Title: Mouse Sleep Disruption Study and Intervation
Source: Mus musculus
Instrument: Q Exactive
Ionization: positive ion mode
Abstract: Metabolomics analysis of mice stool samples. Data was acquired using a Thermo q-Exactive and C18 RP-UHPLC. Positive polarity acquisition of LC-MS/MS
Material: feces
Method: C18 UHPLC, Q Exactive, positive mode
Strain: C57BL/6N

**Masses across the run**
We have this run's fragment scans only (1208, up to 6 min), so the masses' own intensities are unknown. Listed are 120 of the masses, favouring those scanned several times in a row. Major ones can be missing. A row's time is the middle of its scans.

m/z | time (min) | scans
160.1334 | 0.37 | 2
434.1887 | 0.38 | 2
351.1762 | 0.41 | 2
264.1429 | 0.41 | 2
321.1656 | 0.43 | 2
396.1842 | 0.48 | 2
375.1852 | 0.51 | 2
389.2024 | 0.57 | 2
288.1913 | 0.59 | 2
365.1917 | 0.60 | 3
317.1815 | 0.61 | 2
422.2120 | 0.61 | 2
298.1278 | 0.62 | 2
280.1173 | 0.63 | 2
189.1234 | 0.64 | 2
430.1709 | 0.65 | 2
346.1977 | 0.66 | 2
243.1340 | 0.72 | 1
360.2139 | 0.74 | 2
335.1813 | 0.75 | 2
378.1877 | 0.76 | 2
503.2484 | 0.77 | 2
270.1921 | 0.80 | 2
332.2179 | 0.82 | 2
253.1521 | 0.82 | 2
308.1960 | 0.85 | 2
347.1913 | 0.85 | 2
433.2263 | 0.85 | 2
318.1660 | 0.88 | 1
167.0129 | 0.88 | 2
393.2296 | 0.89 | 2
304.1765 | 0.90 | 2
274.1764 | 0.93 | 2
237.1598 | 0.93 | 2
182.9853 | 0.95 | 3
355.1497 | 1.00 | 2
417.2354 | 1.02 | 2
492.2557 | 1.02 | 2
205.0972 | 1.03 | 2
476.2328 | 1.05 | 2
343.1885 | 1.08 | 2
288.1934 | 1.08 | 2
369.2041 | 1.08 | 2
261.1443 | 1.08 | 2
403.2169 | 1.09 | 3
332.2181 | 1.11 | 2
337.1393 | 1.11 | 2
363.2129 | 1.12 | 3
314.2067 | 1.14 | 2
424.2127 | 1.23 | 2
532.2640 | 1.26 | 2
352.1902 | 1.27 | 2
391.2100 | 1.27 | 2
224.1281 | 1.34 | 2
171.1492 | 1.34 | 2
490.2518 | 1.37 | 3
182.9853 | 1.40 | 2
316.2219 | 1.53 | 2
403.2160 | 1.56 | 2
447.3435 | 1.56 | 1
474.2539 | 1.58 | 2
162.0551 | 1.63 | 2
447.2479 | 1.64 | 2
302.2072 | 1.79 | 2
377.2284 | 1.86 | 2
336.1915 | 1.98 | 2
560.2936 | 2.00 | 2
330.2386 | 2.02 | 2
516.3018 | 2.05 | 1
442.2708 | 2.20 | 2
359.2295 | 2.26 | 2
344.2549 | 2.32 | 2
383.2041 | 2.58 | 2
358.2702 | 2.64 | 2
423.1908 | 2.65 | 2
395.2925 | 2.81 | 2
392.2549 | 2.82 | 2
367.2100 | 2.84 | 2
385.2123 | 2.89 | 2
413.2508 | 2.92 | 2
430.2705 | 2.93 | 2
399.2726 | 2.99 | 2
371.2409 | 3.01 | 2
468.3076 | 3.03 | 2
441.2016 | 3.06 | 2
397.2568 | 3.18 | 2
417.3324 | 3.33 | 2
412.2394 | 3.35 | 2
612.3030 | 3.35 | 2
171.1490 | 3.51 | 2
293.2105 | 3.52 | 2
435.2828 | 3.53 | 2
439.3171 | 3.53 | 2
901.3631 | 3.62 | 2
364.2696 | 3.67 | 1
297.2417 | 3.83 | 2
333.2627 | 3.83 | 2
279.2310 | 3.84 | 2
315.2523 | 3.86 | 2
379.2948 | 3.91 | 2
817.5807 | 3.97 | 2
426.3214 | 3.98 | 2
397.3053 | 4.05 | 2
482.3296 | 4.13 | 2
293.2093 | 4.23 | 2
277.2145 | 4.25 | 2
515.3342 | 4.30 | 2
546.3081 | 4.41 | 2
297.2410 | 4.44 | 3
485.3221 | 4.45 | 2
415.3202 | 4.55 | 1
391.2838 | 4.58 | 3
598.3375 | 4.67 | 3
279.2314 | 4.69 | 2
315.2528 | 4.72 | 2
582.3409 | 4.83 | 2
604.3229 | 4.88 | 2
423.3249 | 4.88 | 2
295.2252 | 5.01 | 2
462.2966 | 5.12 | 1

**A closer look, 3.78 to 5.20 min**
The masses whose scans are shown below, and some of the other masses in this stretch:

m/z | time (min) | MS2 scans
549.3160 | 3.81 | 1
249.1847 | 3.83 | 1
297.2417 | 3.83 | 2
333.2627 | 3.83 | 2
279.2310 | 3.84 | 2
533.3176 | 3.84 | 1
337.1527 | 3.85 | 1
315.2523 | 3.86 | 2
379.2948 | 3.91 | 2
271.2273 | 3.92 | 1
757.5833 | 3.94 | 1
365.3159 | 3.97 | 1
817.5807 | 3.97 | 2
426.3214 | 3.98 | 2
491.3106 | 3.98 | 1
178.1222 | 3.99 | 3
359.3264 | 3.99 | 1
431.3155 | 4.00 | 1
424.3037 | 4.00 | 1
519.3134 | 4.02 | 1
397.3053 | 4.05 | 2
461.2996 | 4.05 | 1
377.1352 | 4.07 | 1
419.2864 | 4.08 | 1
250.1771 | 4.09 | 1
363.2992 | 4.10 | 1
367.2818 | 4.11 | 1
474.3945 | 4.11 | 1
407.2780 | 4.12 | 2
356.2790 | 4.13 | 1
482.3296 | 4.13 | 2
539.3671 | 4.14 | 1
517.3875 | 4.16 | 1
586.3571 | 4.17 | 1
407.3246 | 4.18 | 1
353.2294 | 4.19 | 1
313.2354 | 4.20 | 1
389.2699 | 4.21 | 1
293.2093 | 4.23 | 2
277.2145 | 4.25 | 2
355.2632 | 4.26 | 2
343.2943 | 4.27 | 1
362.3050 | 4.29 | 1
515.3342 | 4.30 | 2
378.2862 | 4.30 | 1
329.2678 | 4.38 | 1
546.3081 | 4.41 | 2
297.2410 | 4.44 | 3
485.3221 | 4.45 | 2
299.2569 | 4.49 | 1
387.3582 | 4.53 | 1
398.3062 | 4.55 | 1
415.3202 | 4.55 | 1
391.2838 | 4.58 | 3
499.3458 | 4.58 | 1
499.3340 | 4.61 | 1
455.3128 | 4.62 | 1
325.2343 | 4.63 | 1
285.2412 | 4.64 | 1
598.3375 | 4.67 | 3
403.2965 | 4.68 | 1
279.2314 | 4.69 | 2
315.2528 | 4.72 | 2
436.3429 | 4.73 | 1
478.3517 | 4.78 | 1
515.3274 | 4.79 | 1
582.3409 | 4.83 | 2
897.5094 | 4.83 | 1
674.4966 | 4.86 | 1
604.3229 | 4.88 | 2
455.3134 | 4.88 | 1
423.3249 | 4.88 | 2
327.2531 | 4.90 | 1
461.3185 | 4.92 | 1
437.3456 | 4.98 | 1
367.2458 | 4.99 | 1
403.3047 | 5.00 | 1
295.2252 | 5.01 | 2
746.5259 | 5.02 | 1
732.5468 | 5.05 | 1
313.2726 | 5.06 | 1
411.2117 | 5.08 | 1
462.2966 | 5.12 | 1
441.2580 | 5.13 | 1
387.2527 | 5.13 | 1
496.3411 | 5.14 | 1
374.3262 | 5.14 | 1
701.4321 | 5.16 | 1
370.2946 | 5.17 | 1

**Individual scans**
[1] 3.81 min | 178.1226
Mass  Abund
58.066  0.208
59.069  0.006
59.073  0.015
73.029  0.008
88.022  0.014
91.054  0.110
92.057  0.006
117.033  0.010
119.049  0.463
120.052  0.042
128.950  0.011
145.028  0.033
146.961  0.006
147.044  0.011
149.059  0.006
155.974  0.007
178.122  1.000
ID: Fragments: 119.049 C8H7O+, 91.054 C7H7+, 58.066 C3H8N+. Composition C11H16NO+; not identified further. Confidence 1.00. Class: Benzene and substituted derivatives.
Possible structures for C11H16NO [M]+ (probability):
  34% (3-formylphenyl)methyl-trimethylazanium, C[N+](C)(C)Cc1cccc(C=O)c1
  27% (2-formylphenyl)methyl-trimethylazanium, C[N+](C)(C)Cc1ccccc1C=O
  16% trimethyl(phenacyl)azanium, C[N+](C)(C)CC(=O)c1ccccc1
  4% (4-formylphenyl)methyl-trimethylazanium, C[N+](C)(C)Cc1ccc(C=O)cc1
  19% none of these

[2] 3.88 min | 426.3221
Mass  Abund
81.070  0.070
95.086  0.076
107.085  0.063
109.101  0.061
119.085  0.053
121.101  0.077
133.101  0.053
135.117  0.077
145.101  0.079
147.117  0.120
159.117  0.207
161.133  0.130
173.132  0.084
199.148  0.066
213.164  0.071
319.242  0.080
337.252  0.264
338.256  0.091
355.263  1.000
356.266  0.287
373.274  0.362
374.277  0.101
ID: Formula C24H40O5, ion [M+NH4]+. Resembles cholic acid (OC1CCC2(C)C(C1)CC(O)C1C2CC(O)C2(C)C(C(C)CCC(=O)O)CCC12) but not peak for peak; possibly an isomer. Compound class: Steroids and steroid derivatives.

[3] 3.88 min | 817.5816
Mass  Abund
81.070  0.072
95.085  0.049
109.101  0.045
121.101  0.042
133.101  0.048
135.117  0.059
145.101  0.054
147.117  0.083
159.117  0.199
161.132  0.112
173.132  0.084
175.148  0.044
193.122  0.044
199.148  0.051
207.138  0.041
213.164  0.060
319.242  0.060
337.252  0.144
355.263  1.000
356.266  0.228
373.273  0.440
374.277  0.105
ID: Comes out with scan 2, and together they fit one molecule, C24H40O5, as [M+NH4]+ there and [2M+H]+ here. The ion is then C48H81O10+.

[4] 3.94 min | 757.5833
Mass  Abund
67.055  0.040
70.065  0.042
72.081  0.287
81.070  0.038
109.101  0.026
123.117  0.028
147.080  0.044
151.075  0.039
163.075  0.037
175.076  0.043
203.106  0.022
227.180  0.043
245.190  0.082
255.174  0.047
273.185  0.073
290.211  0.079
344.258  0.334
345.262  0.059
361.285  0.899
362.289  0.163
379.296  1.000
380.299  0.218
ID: Best ion formula, uncertain: C44H77N4O6+. Confidence 0.58.

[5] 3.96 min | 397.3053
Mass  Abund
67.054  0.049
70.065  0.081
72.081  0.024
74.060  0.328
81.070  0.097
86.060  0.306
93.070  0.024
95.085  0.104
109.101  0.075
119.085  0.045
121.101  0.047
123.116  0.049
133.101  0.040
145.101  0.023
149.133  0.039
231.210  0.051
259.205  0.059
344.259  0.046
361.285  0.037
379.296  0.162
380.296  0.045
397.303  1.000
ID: C22H41N2O4+; most likely C22H40N2O4 as [M+H]+. No structure assigned. Confidence 0.76.

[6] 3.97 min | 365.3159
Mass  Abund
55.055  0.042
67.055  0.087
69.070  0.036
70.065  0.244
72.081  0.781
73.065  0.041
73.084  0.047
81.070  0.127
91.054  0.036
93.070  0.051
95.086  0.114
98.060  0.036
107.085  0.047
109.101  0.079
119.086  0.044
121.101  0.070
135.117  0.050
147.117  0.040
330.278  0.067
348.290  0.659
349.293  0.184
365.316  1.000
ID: Composition C22H41N2O2+; not identified further. Confidence 0.99.

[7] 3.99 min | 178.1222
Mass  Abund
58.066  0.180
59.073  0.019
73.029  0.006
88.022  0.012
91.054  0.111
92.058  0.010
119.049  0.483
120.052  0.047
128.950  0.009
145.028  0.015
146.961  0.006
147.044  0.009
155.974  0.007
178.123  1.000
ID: Composition C11H16NO+; not identified further. Confidence 1.00.
Possible structures for C11H16NO [M]+ (probability):
  34% (3-formylphenyl)methyl-trimethylazanium, C[N+](C)(C)Cc1cccc(C=O)c1
  27% (2-formylphenyl)methyl-trimethylazanium, C[N+](C)(C)Cc1ccccc1C=O
  16% trimethyl(phenacyl)azanium, C[N+](C)(C)CC(=O)c1ccccc1
  4% (4-formylphenyl)methyl-trimethylazanium, C[N+](C)(C)Cc1ccc(C=O)cc1
  19% none of these

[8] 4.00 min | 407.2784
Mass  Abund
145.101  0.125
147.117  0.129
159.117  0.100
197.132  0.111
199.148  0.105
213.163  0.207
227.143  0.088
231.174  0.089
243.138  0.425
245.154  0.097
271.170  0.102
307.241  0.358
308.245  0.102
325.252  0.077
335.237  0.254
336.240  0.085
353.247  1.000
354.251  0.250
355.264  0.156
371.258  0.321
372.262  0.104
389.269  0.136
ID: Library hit: 3-alpha-7-beta-12-keto; C24H38O5; [M+H]+; CC(CCC(=O)O)C1CCC2C3C(O)CC4CC(O)CCC4(C)C3CC(=O)C12C.

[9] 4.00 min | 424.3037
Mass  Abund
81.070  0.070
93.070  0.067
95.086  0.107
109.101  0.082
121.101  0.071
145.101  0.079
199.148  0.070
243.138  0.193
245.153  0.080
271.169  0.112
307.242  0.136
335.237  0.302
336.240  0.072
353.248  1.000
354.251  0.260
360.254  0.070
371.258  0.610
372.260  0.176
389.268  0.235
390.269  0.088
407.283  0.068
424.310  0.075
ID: Losses from the precursor: H2O + NH3 to 389.268. Likely CC(CCC(=O)O)C1CCC2C3C(=O)C(O)C4CC(O)CCC4(C)C3CCC12C or a close isomer (C24H38O5, [M+NH4]+). Confidence 0.71. Class: Steroids and steroid derivatives.
Possible structures for C24H38O5 [M+NH4]+ (probability):
  14% CC(CCC(=O)O)C1CCC2C3C(=O)C(O)C4CC(O)CCC4(C)C3CCC12C
  86% none of these

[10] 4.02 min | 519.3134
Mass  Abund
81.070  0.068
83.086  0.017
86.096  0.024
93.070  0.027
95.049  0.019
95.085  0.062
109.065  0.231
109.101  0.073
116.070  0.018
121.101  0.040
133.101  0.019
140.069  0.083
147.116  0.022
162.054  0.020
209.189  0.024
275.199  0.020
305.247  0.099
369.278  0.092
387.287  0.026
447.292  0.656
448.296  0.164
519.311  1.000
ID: Best ion formula, uncertain: C24H48NaO10+. This ion alone may not settle the call. Confidence 0.87.

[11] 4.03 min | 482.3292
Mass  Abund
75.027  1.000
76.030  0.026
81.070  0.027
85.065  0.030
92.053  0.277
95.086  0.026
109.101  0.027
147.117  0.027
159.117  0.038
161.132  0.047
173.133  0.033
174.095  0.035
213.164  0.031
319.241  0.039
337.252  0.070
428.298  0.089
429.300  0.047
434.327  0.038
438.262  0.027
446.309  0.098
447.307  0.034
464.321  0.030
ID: [M+H]+ of C27H47NO4S; best candidate, uncertain: CSCCNC(=O)CCC(C)C1CCC2C3C(O)C(O)C4CC(O)CCC4(C)C3CCC12C. Confidence 0.57. Class: Steroids and steroid derivatives.
Possible structures for C27H47NO4S [M+H]+ (probability):
  57% CSCCNC(=O)CCC(C)C1CCC2C3C(O)C(O)C4CC(O)CCC4(C)C3CCC12C
  17% CSCCNC(=O)CCC(C)C1CCC2C3C(O)CC4CC(O)CCC4(C)C3CC(O)C12C
  26% none of these

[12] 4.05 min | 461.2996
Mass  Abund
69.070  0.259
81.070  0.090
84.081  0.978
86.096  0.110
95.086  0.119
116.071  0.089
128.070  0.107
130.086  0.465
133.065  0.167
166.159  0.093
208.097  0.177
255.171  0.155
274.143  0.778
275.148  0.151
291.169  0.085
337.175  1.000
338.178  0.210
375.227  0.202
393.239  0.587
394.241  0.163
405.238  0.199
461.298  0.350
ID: Losses from the precursor: C4H8 to 405.238, C5H8 to 393.239. C26H41N2O5+; most likely C26H40N2O5 as [M+H]+. No structure assigned. Confidence 0.88.

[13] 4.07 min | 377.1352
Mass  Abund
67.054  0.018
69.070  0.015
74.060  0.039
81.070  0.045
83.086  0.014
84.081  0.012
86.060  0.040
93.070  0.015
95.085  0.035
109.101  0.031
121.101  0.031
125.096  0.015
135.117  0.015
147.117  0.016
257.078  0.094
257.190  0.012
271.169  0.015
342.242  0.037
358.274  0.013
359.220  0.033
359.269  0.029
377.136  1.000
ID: Small ions: 109.101 C8H13+, 95.085 C7H11+, 86.060 C4H8NO+, 81.070 C6H9+, 74.060 C3H8NO+. No confident formula. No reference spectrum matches.

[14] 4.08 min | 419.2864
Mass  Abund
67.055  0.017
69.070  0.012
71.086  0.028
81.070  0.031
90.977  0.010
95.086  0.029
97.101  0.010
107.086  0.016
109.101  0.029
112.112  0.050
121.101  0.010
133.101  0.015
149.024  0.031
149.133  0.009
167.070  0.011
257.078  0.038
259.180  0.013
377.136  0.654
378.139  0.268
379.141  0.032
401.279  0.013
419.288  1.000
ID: Appears at about the same time as scan 5, and together they fit one molecule, C22H40N2O4, as [M+H]+ there and [M+Na]+ here. So this ion is probably C22H40N2NaO4+.

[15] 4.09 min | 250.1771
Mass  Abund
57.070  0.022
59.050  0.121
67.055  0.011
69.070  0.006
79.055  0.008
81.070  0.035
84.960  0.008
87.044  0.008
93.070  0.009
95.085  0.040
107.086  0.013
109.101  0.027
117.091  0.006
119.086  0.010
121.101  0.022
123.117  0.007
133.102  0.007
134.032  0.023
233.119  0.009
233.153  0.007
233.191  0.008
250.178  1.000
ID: [M+Na]+ of C13H25NO2; a weak lead is 13-aminotridec-8-enoic acid, NCCCCC=CCCCCCCC(=O)O or something close to it. Confidence 0.62. Class: Fatty Acyls. This ion alone may not settle the call.

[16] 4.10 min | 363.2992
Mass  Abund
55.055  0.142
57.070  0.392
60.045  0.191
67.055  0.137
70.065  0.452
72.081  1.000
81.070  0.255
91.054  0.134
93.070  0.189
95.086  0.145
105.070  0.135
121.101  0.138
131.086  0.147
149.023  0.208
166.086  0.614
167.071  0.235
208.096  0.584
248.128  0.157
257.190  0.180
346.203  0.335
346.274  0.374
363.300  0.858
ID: Losses from the precursor: NH3 to 346.274. Fragment formulas: 346.274 C22H36NO2+, 166.086 C9H12NO2+, 81.070 C6H9+, 72.081 C4H10N+, 70.065 C4H8N+, 57.070 C4H9+. Best ion formula, uncertain: C22H39N2O2+. Confidence 0.76.

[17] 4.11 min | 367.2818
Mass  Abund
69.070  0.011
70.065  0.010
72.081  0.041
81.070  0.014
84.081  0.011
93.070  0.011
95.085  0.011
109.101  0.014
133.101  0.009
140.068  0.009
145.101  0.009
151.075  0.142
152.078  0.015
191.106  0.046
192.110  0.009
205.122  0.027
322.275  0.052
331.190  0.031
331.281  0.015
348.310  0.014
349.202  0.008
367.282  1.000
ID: Best ion formula, uncertain: C20H40NaO4+.

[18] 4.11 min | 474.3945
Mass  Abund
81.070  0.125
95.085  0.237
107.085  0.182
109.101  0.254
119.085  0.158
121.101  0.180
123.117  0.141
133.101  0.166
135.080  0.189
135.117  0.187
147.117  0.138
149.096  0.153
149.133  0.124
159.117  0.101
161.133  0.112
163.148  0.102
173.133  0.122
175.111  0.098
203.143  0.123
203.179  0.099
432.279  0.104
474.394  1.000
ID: Composition C30H52NO3+; not identified further. Confidence 1.00.

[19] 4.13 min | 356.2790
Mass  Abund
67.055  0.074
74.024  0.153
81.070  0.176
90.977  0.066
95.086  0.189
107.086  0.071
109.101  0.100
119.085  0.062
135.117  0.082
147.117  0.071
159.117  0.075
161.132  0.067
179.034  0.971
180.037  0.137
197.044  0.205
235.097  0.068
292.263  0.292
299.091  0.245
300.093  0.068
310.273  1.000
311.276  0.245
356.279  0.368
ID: Losses from the precursor: CH2O2 to 310.273, CH2O2 + H2O to 292.263. Assigned product ions: 310.273 C19H36NO2+, 292.263 C19H34NO+, 95.086 C7H11+. C20H38NO4+; most likely C20H37NO4 as [M+H]+. No structure assigned. Confidence 0.89.
Possible structures for C20H37NO4 [M+H]+ (probability):
  6% 18-(carboxymethylamino)octadec-9-enoic acid, O=C(O)CCCCCCCC=CCCCCCCCCNCC(=O)O
  6% NC(CCCCCCCCC=CCCCCCCCC(=O)O)C(=O)O (in silico)
  88% none of these

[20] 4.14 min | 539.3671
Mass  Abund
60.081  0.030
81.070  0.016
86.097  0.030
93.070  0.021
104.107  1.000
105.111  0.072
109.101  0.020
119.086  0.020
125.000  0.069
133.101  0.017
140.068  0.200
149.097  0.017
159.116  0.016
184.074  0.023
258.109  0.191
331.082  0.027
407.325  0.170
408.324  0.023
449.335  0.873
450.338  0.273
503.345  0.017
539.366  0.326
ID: Losses from the precursor: C5H8O4 to 407.325. Small ions: 104.107 C5H14NO+. Often a marker: 104.107 (choline); isomers are possible. No confident formula. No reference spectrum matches.

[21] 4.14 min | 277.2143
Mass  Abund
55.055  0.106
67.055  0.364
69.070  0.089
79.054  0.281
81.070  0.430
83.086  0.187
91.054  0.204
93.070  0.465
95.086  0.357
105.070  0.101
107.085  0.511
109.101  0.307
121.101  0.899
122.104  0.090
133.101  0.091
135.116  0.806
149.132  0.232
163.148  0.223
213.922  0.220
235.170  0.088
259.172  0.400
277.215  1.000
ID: Composition C18H29O2+; not identified further. Confidence 1.00.

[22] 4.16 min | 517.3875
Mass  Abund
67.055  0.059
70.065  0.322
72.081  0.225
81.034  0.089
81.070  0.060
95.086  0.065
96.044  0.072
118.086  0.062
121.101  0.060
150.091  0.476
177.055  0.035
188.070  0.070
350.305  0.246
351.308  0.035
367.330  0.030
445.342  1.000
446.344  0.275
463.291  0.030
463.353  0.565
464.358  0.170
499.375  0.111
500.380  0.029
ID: Losses from the precursor: H2O to 499.375. Small ions: 118.086 C5H12NO2+, 95.086 C7H11+, 81.070 C6H9+, 72.081 C4H10N+, 70.065 C4H8N+. Often a marker: 70.065 (proline immonium); isomers are possible. Ranked ion formulas (unconfirmed): C27H53N2O7+, score 0.12. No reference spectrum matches.

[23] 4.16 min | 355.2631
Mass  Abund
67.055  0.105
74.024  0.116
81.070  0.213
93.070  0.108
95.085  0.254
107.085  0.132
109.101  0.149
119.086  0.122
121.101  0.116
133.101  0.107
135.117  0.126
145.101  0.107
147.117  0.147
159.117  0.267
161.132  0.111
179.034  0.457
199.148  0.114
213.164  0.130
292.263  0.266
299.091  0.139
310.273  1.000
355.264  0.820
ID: Composition C24H35O2+; not identified further. Confidence 0.94.

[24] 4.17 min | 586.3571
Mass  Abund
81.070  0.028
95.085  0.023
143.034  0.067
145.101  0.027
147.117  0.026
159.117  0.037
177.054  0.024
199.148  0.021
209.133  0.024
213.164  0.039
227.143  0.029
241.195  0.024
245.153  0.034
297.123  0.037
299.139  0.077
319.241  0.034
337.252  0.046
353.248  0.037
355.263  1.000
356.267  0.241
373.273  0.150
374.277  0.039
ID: C30H52NO10+; most likely C30H48O10 as [M+NH4]+. No structure assigned. Some main peaks are unassigned, so the spectrum may be mixed.

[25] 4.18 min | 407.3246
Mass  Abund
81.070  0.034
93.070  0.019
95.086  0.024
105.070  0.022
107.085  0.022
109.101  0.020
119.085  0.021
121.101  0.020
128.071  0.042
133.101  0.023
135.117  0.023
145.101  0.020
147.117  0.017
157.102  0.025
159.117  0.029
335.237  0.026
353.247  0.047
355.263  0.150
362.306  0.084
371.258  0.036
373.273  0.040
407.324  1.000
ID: Small ions: 159.117 C12H15+, 157.102 C12H13+, 133.101 C10H13+, 95.086 C7H11+, 81.070 C6H9+. No confident formula. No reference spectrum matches.

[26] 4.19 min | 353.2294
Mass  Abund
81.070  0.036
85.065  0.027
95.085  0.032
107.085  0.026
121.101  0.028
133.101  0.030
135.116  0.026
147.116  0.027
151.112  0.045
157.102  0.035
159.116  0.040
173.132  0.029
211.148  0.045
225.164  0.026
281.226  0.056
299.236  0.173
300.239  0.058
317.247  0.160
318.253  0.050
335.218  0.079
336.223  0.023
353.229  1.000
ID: Losses from the precursor: H2O to 335.218. Assigned ions: 335.218 C18H32NaO4+, 211.148 C16H19+, 159.116 C12H15+, 151.112 C10H15O+. Best ion formula, uncertain: C18H34NaO5+. Confidence 0.76.

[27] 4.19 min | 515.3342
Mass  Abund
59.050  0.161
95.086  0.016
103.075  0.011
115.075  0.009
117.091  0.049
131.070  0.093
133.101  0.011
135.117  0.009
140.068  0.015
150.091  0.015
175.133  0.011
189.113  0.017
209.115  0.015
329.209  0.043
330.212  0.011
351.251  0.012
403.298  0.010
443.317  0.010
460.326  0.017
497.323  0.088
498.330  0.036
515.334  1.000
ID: Losses from the precursor: H2O to 497.323. Peaks explained: 131.070 C6H11O3+, 59.050 C3H7O+. C29H48NaO6+; most likely C29H48O6 as [M+Na]+. No structure assigned. Confidence 0.79.

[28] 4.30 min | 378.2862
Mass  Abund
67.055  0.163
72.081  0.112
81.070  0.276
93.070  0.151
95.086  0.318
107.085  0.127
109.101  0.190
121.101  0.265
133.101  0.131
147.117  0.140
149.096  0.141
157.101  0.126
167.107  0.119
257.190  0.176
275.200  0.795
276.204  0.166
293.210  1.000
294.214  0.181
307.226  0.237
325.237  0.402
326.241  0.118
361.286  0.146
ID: C19H40NO6+; most likely C19H36O6 as [M+NH4]+. No structure assigned. Confidence 0.98. Class: Fatty Acyls.

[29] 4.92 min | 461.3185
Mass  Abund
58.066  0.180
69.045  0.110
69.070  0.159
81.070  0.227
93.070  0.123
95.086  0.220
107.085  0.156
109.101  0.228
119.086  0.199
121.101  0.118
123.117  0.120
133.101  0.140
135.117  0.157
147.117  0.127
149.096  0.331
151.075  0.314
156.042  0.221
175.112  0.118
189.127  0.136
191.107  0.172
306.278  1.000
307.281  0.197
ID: Best ion formula, uncertain: C23H45N2O7+. This spectrum alone may not be enough to confirm it. Confidence 0.52.

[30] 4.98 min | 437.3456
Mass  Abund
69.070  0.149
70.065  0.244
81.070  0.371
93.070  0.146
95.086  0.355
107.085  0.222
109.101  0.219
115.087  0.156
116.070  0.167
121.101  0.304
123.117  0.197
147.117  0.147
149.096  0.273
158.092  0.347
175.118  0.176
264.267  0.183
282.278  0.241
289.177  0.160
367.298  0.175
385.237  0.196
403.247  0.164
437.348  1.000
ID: C24H44N4O3, [M+H]+: FA 18:2 amide of arginine or an isomer (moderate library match). Compound class: N-acyl amide.

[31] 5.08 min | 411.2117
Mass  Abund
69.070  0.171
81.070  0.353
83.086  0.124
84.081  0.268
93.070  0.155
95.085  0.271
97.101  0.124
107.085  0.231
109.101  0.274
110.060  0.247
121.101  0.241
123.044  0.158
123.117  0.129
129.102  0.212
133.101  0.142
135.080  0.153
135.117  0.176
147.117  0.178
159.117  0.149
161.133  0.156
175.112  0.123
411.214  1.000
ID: Small ions: 121.101 C9H13+, 109.101 C8H13+, 95.085 C7H11+, 84.081 C5H10N+, 81.070 C6H9+. Often a marker: 84.081 (lysine or pipecolate immonium); isomers are possible. Ranked ion formulas (unconfirmed): C20H31N2O7+, score 0.19. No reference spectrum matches.

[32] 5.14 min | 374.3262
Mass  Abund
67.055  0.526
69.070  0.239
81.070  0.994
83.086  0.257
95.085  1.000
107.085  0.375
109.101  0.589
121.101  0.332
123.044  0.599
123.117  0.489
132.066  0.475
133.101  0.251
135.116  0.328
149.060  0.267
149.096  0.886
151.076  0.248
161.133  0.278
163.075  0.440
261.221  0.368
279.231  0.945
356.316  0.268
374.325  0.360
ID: Best ion formula, uncertain: C21H44NO4+. Confidence 0.69.

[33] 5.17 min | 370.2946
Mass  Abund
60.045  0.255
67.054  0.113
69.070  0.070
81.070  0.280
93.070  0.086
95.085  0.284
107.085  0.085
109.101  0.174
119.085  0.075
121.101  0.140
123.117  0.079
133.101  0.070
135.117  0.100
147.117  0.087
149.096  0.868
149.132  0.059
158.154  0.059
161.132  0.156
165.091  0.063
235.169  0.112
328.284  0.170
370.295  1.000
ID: Fragment formulas: 149.096 C10H13O+, 95.085 C7H11+. Composition C21H40NO4+; not identified further. Confidence 0.93.

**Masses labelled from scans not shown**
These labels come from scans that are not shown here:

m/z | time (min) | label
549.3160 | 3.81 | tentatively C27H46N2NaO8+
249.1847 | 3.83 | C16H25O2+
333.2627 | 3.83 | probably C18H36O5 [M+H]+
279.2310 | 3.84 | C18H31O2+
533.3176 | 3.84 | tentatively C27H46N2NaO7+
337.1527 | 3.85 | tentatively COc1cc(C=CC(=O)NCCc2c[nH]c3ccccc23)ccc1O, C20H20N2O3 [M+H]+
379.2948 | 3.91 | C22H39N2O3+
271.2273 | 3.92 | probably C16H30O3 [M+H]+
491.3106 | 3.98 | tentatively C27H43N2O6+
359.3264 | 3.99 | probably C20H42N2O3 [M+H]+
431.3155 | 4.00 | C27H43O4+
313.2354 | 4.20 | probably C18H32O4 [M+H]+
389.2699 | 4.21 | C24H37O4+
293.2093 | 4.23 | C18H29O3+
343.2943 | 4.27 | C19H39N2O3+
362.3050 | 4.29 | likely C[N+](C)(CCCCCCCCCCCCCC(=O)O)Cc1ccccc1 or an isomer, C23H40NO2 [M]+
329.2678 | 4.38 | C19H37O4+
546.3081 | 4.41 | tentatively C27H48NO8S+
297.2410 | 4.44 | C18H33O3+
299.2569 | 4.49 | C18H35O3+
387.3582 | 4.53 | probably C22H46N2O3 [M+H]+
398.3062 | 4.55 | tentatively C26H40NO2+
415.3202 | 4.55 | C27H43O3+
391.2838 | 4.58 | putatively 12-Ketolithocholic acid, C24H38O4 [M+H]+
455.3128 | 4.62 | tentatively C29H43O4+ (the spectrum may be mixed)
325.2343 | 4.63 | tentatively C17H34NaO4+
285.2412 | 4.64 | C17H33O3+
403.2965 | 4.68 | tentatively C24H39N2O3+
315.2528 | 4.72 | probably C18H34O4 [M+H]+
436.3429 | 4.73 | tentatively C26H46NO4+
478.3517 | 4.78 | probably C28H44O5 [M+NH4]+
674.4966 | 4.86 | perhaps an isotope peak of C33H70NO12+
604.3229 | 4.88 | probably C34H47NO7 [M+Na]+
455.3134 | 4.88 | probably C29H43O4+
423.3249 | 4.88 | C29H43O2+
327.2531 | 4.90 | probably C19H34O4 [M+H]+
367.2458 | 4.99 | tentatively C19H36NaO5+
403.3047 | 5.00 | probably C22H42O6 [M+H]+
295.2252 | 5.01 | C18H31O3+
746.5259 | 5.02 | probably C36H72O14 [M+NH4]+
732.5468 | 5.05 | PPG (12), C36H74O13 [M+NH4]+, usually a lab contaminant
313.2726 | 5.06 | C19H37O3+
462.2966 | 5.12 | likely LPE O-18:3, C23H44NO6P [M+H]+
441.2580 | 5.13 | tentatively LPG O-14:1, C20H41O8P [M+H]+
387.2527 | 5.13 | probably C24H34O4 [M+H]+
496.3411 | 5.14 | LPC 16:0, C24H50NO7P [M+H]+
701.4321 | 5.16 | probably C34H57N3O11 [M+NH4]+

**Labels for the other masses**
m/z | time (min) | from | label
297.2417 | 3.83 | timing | probably [M+H-2H2O]+ of the molecule that gives 333.2627 (C18H36O5)
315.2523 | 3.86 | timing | probably [M+H-H2O]+ of the molecule that gives 333.2627 (C18H36O5)
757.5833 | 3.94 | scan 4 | tentatively C44H77N4O6+
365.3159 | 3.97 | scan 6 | C22H41N2O2+
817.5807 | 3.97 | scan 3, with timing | probably [2M+H]+ of the molecule that gives 426.3214 (tentatively cholic acid or an isomer)
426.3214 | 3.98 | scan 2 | tentatively cholic acid or an isomer, C24H40O5 [M+NH4]+
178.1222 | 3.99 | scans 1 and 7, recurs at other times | C11H16NO+ (perhaps background, or a peak's tail)
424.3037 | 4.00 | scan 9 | likely CC(CCC(=O)O)C1CCC2C3C(=O)C(O)C4CC(O)CCC4(C)C3CCC12C or an isomer, C24H38O5 [M+NH4]+
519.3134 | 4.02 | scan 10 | tentatively C24H48NaO10+
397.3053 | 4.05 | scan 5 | probably C22H40N2O4 [M+H]+
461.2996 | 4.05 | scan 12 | probably C26H40N2O5 [M+H]+
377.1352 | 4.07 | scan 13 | unknown
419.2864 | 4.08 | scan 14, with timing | probably [M+Na]+ of the molecule that gives 397.3053 (C22H40N2O4)
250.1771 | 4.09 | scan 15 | tentatively 13-aminotridec-8-enoic acid or an isomer, C13H25NO2 [M+Na]+
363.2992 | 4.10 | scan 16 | tentatively C22H39N2O2+
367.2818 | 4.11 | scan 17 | tentatively C20H40NaO4+
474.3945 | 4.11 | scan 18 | C30H52NO3+
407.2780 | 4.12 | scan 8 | putatively 3-alpha-7-beta-12-keto, C24H38O5 [M+H]+
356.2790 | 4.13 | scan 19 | probably C20H37NO4 [M+H]+
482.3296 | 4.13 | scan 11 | tentatively CSCCNC(=O)CCC(C)C1CCC2C3C(O)C(O)C4CC(O)CCC4(C)C3CCC12C, C27H47NO4S [M+H]+
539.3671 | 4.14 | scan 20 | unknown
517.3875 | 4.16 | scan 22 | unknown
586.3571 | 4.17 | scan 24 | probably C30H48O10 [M+NH4]+ (the spectrum may be mixed)
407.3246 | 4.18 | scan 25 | unknown
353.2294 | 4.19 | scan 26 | tentatively C18H34NaO5+
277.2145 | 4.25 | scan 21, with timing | probably [M+H-2H2O]+ of the molecule that gives 313.2354 (C18H32O4)
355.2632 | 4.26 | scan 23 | C24H35O2+
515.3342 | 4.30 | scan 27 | probably C29H48O6 [M+Na]+
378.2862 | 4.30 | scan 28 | probably C19H36O6 [M+NH4]+
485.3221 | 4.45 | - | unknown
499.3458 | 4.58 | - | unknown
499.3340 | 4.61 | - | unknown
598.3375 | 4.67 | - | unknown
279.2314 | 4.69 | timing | probably [M+H-2H2O]+ of the molecule that gives 315.2528 (C18H34O4)
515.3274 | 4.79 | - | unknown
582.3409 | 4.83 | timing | probably [M+H]+ of the molecule that gives 604.3229 (C34H47NO7)
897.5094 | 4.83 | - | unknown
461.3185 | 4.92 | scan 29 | tentatively C23H45N2O7+
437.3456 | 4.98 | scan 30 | tentatively FA 18:2 amide of arginine or an isomer, C24H44N4O3 [M+H]+
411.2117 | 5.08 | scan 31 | unknown
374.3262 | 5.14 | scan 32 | tentatively C21H44NO4+
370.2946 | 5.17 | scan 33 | C21H40NO4+

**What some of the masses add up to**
- At 3.83 min, 3 masses probably come from one molecule, C18H36O5: 333.2627 [M+H]+, 315.2523 [M+H-H2O]+ and 297.2417 [M+H-2H2O]+.
- At 3.98 min, 2 masses probably come from one molecule, tentatively cholic acid or an isomer (C24H40O5): 426.3214 [M+NH4]+ and 817.5807 [2M+H]+.
- At 4.05 min, 2 masses probably come from one molecule, C22H40N2O4: 397.3053 [M+H]+ and 419.2864 [M+Na]+.
- At 4.20 min, 2 masses probably come from one molecule, C18H32O4: 313.2354 [M+H]+ and 277.2145 [M+H-2H2O]+.
- At 4.72 min, 2 masses probably come from one molecule, C18H34O4: 315.2528 [M+H]+ and 279.2314 [M+H-2H2O]+.
- At 4.88 min, 2 masses probably come from one molecule, C34H47NO7: 604.3229 [M+Na]+ and 582.3409 [M+H]+.